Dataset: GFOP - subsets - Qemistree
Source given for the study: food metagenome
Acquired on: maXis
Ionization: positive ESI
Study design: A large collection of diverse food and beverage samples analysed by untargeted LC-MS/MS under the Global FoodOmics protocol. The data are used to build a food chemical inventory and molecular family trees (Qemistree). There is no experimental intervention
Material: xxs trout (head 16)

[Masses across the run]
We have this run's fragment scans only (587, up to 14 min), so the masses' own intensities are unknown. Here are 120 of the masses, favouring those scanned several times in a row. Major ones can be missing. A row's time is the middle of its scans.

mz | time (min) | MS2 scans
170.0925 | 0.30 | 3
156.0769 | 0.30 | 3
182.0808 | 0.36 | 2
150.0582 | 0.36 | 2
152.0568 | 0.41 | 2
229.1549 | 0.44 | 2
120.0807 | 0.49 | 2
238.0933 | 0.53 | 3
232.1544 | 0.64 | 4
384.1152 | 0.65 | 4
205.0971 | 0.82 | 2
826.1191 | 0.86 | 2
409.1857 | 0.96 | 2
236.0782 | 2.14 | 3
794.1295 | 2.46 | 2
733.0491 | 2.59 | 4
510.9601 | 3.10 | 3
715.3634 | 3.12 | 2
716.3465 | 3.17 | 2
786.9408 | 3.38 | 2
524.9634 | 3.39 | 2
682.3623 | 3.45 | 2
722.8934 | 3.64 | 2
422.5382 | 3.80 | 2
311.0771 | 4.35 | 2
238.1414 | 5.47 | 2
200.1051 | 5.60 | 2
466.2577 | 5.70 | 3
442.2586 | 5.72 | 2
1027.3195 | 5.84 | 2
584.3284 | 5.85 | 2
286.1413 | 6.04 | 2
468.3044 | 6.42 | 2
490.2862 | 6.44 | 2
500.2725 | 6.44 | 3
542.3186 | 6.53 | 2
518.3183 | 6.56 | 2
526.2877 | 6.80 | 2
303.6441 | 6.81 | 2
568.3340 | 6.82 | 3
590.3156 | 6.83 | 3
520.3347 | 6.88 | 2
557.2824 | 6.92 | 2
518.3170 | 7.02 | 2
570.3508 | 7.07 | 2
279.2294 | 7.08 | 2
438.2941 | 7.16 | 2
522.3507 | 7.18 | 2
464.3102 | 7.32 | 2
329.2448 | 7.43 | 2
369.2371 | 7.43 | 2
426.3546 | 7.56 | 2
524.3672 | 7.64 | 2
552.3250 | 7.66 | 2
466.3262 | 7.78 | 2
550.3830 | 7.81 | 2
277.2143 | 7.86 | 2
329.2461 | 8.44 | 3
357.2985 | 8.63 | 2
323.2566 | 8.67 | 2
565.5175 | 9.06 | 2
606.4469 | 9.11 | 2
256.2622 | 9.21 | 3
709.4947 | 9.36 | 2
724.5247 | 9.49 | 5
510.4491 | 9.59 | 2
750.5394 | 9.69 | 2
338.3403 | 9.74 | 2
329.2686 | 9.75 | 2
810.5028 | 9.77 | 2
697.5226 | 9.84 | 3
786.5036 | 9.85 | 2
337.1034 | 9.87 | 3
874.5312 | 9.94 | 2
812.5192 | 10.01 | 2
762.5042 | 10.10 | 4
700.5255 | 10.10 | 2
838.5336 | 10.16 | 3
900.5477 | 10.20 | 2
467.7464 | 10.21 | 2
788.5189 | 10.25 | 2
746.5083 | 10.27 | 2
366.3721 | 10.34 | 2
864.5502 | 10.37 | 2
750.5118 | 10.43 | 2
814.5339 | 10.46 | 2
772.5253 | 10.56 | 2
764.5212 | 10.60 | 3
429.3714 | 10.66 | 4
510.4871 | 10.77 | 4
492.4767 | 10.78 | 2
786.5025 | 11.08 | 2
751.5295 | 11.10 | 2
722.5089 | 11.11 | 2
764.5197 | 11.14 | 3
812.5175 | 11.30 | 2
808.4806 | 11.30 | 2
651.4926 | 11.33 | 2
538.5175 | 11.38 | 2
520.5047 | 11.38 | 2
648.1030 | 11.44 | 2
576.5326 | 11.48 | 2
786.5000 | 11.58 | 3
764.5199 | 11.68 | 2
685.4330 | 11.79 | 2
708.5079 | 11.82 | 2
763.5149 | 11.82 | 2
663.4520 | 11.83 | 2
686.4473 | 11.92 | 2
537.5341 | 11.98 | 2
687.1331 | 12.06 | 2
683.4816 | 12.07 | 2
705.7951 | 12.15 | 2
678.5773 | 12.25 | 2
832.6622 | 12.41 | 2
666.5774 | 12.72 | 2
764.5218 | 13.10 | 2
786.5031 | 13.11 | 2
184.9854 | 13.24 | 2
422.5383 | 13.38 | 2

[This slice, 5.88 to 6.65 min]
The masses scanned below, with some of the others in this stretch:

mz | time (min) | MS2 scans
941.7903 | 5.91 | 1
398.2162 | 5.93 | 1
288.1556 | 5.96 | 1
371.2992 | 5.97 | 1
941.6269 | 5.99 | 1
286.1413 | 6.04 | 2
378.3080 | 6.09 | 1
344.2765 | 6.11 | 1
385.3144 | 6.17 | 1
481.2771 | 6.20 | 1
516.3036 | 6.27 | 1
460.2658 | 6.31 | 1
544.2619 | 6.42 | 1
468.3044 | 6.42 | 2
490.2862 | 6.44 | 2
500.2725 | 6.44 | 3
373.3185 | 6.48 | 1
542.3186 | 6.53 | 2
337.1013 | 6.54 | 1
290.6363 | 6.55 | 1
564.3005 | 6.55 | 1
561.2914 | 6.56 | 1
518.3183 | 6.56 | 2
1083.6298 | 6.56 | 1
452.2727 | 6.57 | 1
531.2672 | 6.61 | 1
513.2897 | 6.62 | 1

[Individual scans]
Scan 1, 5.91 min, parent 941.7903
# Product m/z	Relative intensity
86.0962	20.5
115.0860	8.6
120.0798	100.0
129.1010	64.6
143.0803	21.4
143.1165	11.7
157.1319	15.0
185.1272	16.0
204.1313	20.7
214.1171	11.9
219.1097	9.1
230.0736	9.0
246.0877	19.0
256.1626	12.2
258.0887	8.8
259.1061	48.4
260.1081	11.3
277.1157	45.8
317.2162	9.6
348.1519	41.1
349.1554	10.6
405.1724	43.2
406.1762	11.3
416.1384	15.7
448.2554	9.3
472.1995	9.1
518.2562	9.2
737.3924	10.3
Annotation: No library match. No confident formula. Fragments with one fitting formula: 115.0860 C5H11N2O+, 86.0962 C5H12N+.

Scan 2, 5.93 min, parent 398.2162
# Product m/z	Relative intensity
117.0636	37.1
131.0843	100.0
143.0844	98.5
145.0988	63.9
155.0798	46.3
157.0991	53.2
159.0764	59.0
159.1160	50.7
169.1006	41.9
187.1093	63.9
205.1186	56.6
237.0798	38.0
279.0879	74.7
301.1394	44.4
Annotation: Best ion formula, uncertain: C20H32NO7+. Estimated probability 0.76.
Peak assignments:
  131.0843 = C10H11+
  143.0844 = C11H11+
  145.0988 = C11H13+
  157.0991 = C12H13+
  159.1160 = C12H15+
  169.1006 = C13H13+
  187.1093 = C13H15O+
  301.1394 = C18H21O4+

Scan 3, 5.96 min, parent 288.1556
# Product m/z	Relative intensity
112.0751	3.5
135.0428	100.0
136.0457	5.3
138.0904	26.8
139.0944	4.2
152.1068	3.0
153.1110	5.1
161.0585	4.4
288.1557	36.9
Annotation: Likely Piperanine, O=C(C=CCCc1ccc2c(c1)OCO2)N1CCCCC1 (C17H21NO3, [M+H]+). Estimated probability 0.84. Likely class: Benzodioxoles.
Peak assignments:
  135.0428 = C8H7O2+ methylenedioxybenzyl or methoxybenzoyl
  138.0904 = C8H12NO+ loss of C9H10O2
  161.0585 = C10H9O2+ loss of C7H13NO
  288.1557 = C17H22NO3+ precursor
Possible structures for C17H21NO3 [M+H]+ (probability):
  Piperanine, O=C(C=CCCc1ccc2c(c1)OCO2)N1CCCCC1 (0.84)
  none of these (0.16)

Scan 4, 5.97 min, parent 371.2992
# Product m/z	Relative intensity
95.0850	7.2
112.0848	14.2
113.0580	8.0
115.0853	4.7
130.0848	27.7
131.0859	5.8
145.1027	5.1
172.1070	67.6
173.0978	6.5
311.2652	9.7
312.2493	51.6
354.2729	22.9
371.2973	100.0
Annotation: Likely CCCCCCCCCCCC(=O)NC(CCCN=C(N)N)C(=O)OC or a close isomer (C19H38N4O3, [M+H]+). Estimated probability 0.74. Likely class: Carboxylic acids and derivatives.
Peak assignments:
  95.0850 = C7H11+
  112.0848 = C5H10N3+
  113.0580 = C6H9O2+
  115.0853 = C5H11N2O+
  130.0848 = C6H12NO2+
  172.1070 = C7H14N3O2+ loss of C12H25NO
  311.2652 = C18H35N2O2+ loss of CH4N2O
  312.2493 = C18H34NO3+ loss of CH5N3
  354.2729 = C19H36N3O3+ loss of NH3
  371.2973 = C19H39N4O3+ precursor

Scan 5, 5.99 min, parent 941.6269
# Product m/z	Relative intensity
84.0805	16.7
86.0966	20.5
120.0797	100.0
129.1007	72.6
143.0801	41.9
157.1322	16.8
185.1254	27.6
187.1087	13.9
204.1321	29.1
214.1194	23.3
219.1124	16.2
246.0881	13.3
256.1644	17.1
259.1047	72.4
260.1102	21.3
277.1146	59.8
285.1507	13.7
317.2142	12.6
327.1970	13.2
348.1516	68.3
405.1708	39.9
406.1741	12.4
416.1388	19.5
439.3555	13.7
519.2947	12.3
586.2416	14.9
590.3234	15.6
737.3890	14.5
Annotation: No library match. No confident formula. Fragments with one fitting formula: 86.0966 C5H12N+, 84.0805 C5H10N+.

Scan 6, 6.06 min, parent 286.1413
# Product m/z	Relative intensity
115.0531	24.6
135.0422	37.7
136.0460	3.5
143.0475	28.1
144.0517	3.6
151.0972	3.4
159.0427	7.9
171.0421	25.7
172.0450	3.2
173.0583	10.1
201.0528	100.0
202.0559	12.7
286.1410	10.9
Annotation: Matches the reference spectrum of Piperine. Formula C17H19NO3, ion [M+H]+, structure O=C(C=CC=Cc1ccc2c(c1)OCO2)N1CCCCC1.
Peak assignments:
  115.0531 = C9H7+ loss of C8H13NO3
  135.0422 = C8H7O2+ loss of C9H13NO
  143.0475 = C10H7O+ loss of C7H13NO2
  159.0427 = C10H7O2+ loss of C7H13NO
  171.0421 = C11H7O2+ loss of C6H13NO
  173.0583 = C11H9O2+ loss of C6H11NO
  201.0528 = C12H9O3+ loss of C5H11N
  286.1410 = C17H20NO3+ precursor

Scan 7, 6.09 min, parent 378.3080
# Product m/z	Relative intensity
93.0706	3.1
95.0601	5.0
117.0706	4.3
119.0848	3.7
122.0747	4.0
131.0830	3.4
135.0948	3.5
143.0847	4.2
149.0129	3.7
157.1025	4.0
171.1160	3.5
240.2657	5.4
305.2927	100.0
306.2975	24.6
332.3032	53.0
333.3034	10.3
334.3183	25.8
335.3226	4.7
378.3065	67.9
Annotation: C22H40N3O2+; most likely C22H39N3O2 as [M+H]+. No structure assigned. Estimated probability 0.96.
Peak assignments:
  95.0601 = C5H7N2+
  117.0706 = C9H9+
  143.0847 = C11H11+
  240.2657 = C16H34N+ loss of C6H6N2O2
  305.2927 = C20H37N2+ loss of C2H3NO2
  332.3032 = C21H38N3+ loss of CH2O2
  334.3183 = C21H40N3+ loss of CO2
  378.3065 = C22H40N3O2+ precursor
Possible structures for C22H39N3O2 [M+H]+ (probability):
  CCCCCCCCCCCCCCCC1NC(C(=O)O)Cc2[nH]cnc21 (in silico) (0.19)
  none of these (0.81)

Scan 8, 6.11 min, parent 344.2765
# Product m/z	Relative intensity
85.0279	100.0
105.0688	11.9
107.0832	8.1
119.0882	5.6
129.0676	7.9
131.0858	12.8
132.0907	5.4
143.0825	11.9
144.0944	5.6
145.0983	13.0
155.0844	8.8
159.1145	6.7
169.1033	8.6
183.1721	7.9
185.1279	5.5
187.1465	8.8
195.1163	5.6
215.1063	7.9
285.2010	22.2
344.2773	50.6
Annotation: The ion is C19H38NO4+. Estimated probability 0.92.
Peak assignments:
  85.0279 = C4H5O2+
  105.0688 = C8H9+
  107.0832 = C8H11+
  129.0676 = C10H9+
  131.0858 = C10H11+
  155.0844 = C12H11+
  159.1145 = C12H15+
  183.1721 = C12H23O+ loss of C7H15NO3
  187.1465 = C14H19+
  344.2773 = C19H38NO4+ precursor

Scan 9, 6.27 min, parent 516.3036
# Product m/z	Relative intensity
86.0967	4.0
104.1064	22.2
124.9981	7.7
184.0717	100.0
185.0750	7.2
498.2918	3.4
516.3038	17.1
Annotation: [M+H]+ of LPC 18:4, C26H46NO7P (rule-based lipid annotation). The chain is known only by its carbons and double bonds.
Peak assignments:
  104.1064 = C5H14NO+
  124.9981 = C2H6O4P+
  184.0717 = C5H15NO4P+
  516.3038 = C26H47NO7P+ precursor

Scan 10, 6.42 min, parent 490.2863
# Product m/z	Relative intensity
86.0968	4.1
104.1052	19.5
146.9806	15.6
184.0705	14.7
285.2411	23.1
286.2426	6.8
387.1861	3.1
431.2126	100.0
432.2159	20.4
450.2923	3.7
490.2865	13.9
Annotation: Tentative: LPC 14:0 (C22H46NO7P, [M+Na]+).
Peak assignments:
  86.0968 = C5H12N+
  104.1052 = C5H14NO+
  146.9806 = C2H5NaO4P+
  285.2411 = C17H33O3+
  387.1861 = C17H33NaO6P+ loss of C5H13NO
  431.2126 = C19H37NaO7P+ loss of C3H9N
  490.2865 = C22H46NNaO7P+ precursor

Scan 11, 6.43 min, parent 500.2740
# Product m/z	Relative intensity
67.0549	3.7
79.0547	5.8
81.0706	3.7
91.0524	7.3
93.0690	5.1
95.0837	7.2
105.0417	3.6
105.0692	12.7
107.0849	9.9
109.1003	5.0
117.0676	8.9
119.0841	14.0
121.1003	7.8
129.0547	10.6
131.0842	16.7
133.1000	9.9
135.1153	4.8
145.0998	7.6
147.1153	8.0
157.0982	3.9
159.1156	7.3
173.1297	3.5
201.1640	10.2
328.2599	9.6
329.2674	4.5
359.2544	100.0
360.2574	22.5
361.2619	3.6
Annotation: Fragments are those of a lysophosphatidylethanolamine. Mass fits LPE 20:5, C25H42NO7P, as [M+H]+.
Peak assignments:
  79.0547 = C6H7+
  91.0524 = C7H7+
  93.0690 = C7H9+
  95.0837 = C7H11+
  105.0692 = C8H9+
  107.0849 = C8H11+
  109.1003 = C8H13+
  117.0676 = C9H9+
  119.0841 = C9H11+
  121.1003 = C9H13+
  129.0547 = C6H9O3+
  131.0842 = C10H11+
  133.1000 = C10H13+
  135.1153 = C10H15+
  145.0998 = C11H13+
  147.1153 = C11H15+
  159.1156 = C12H15+
  201.1640 = C15H21+
  328.2599 = C22H34NO+ loss of C3H9O6P
  329.2674 = C19H37O4+ loss of C6H6NO3P
  359.2544 = C23H35O3+ loss of C2H8NO4P

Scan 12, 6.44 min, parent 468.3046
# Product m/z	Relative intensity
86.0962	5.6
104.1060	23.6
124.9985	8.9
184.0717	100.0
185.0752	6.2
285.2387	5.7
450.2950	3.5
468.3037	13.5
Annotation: Elutes with scan 10, and the two masses fit one molecule, C22H46NO7P, as [M+Na]+ there and [M+H]+ here. Level 3: LPC 14:0 | C22H46NO7P | [M+H]+.
Peak assignments:
  86.0962 = C5H12N+
  104.1060 = C5H14NO+
  124.9985 = C2H6O4P+
  184.0717 = C5H15NO4P+
  285.2387 = C17H33O3+ loss of C5H14NO4P
  468.3037 = C22H47NO7P+ precursor

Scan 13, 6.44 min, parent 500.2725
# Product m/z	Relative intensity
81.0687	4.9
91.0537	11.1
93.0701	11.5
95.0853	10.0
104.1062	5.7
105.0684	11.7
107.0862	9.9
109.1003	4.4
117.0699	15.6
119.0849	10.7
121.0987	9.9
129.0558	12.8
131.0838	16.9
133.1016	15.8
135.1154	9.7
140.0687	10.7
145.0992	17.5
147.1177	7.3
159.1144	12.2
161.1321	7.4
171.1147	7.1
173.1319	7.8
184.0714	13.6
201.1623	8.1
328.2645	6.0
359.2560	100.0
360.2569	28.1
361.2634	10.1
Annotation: The ion is C25H43NO7P+. Estimated probability 1.00. Likely class: Glycerophospholipids.
Peak assignments:
  81.0687 = C6H9+
  91.0537 = C7H7+
  93.0701 = C7H9+
  95.0853 = C7H11+
  104.1062 = C5H14NO+
  105.0684 = C8H9+
  107.0862 = C8H11+
  109.1003 = C8H13+
  117.0699 = C9H9+
  119.0849 = C9H11+
  121.0987 = C9H13+
  131.0838 = C10H11+
  133.1016 = C10H13+
  135.1154 = C10H15+
  140.0687 = C7H10NO2+
  145.0992 = C11H13+
  147.1177 = C11H15+
  159.1144 = C12H15+
  161.1321 = C12H17+
  171.1147 = C13H15+
  173.1319 = C13H17+
  184.0714 = C5H15NO4P+
  201.1623 = C15H21+
  328.2645 = C22H34NO+ loss of C3H9O6P
  359.2560 = C23H35O3+ loss of C2H8NO4P

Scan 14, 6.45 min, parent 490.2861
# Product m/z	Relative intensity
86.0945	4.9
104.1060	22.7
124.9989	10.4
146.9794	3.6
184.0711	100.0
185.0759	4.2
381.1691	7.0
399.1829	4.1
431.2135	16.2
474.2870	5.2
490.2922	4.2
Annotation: Comes out with scan 12, and the two masses fit one molecule, C22H46NO7P, as [M+H]+ there and [M+Na]+ here. The ion is then C22H46NNaO7P+.
Peak assignments:
  86.0945 = C5H12N+
  104.1060 = C5H14NO+
  431.2135 = C19H37NaO7P+ loss of C3H9N
  490.2922 = C22H46NNaO7P+ precursor

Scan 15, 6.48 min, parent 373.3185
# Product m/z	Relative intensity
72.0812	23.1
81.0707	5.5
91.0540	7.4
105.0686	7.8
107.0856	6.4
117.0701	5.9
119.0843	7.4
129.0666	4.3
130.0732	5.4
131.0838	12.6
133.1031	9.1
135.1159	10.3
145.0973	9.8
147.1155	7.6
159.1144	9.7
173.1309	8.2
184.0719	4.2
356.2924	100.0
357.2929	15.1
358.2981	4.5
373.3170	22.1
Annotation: Level 3: C24H40N2O | [M+H]+ | FA 20:5 amide of putrescine or isomer.
Peak assignments:
  81.0707 = C6H9+
  91.0540 = C7H7+
  105.0686 = C8H9+
  107.0856 = C8H11+
  117.0701 = C9H9+
  119.0843 = C9H11+
  131.0838 = C10H11+
  135.1159 = C10H15+
  147.1155 = C11H15+
  159.1144 = C12H15+
  173.1309 = C13H17+
  356.2924 = C24H38NO+ loss of NH3
  373.3170 = C24H41N2O+ precursor

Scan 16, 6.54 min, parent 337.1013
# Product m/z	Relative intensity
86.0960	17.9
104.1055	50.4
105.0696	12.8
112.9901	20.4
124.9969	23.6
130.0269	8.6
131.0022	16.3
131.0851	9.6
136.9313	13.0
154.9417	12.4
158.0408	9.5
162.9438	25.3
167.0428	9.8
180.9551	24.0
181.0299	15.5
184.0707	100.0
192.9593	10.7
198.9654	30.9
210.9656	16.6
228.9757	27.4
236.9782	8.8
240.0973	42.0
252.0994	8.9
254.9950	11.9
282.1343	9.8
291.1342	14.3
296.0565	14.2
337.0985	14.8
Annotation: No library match. No confident formula. Fragments with one fitting formula: 104.1055 C5H14NO+, 86.0960 C5H12N+.

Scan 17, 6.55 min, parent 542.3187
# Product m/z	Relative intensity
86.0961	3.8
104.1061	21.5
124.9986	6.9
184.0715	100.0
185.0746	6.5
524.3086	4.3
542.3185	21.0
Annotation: lysophosphatidylcholine; LPC 20:5; C28H48NO7P; [M+H]+.
Peak assignments:
  104.1061 = C5H14NO+
  124.9986 = C2H6O4P+
  184.0715 = C5H15NO4P+
  524.3086 = C28H47NO6P+ loss of H2O
  542.3185 = C28H49NO7P+ precursor

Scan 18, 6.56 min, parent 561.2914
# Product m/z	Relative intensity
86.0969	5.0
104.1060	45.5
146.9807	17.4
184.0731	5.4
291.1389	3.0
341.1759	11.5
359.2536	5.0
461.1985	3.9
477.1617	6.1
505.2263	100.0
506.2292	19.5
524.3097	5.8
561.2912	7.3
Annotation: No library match. No confident formula. Precursor loses C4H8 to 505.2263. Fragments with one fitting formula: 104.1060 C5H14NO+, 86.0969 C5H12N+.

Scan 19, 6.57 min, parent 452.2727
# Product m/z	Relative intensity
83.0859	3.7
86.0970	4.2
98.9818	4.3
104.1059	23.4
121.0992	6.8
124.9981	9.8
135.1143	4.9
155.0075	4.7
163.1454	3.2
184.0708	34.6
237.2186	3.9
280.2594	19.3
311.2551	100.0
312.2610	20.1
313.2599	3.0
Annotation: The ion is C21H43NO7P+. Estimated probability 1.00. Likely class: Glycerophospholipids.
Peak assignments:
  86.0970 = C5H12N+
  98.9818 = H4O4P+
  104.1059 = C5H14NO+
  121.0992 = C9H13+
  124.9981 = C2H6O4P+
  135.1143 = C10H15+
  184.0708 = C5H15NO4P+
  280.2594 = C18H34NO+ loss of C3H9O6P
  311.2551 = C19H35O3+ loss of C2H8NO4P

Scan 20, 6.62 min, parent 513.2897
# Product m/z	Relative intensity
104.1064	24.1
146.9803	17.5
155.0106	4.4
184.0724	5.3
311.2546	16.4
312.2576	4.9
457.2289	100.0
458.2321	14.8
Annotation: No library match. No confident formula. Precursor loses C4H8 to 457.2289. Fragments with one fitting formula: 104.1064 C5H14NO+.

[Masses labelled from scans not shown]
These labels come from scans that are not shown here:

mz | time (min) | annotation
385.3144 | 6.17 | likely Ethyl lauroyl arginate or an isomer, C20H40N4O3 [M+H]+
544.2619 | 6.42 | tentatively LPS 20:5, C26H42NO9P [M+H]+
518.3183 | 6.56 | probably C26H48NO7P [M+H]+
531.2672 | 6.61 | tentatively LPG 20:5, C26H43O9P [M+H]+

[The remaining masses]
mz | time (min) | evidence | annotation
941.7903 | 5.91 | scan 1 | unassigned
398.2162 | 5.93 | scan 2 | tentatively C20H32NO7+
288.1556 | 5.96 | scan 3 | likely Piperanine, C17H21NO3 [M+H]+
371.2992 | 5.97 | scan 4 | likely CCCCCCCCCCCC(=O)NC(CCCN=C(N)N)C(=O)OC or an isomer, C19H38N4O3 [M+H]+
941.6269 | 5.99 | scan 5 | unassigned
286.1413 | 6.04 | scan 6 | putatively Piperine, C17H19NO3 [M+H]+
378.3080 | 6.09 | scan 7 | probably C22H39N3O2 [M+H]+
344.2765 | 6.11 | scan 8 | C19H38NO4+
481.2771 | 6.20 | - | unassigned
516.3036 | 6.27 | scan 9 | LPC 18:4, C26H46NO7P [M+H]+
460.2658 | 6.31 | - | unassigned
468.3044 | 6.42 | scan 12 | LPC 14:0, C22H46NO7P [M+H]+
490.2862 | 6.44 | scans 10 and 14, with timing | probably [M+Na]+ of the molecule that gives 468.3044 (LPC 14:0)
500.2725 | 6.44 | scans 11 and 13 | LPE 20:5, C25H42NO7P [M+H]+
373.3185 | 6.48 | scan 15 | tentatively FA 20:5 amide of putrescine or an isomer, C24H40N2O [M+H]+
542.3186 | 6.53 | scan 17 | LPC 20:5, C28H48NO7P [M+H]+
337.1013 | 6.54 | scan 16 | unassigned
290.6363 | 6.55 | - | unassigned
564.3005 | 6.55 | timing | probably [M+Na]+ of the molecule that gives 542.3186 (LPC 20:5)
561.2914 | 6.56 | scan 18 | unassigned
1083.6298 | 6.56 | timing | probably [2M+H]+ of the molecule that gives 542.3186 (LPC 20:5)
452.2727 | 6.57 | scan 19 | C21H43NO7P+
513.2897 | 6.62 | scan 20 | unassigned

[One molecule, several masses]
- At 6.42 min, 2 masses probably come from one molecule, LPC 14:0 (C22H46NO7P): 468.3044 [M+H]+ and 490.2862 [M+Na]+.
- At 6.53 min, 3 masses probably come from one molecule, LPC 20:5 (C28H48NO7P): 542.3186 [M+H]+, 564.3005 [M+Na]+ and 1083.6298 [2M+H]+.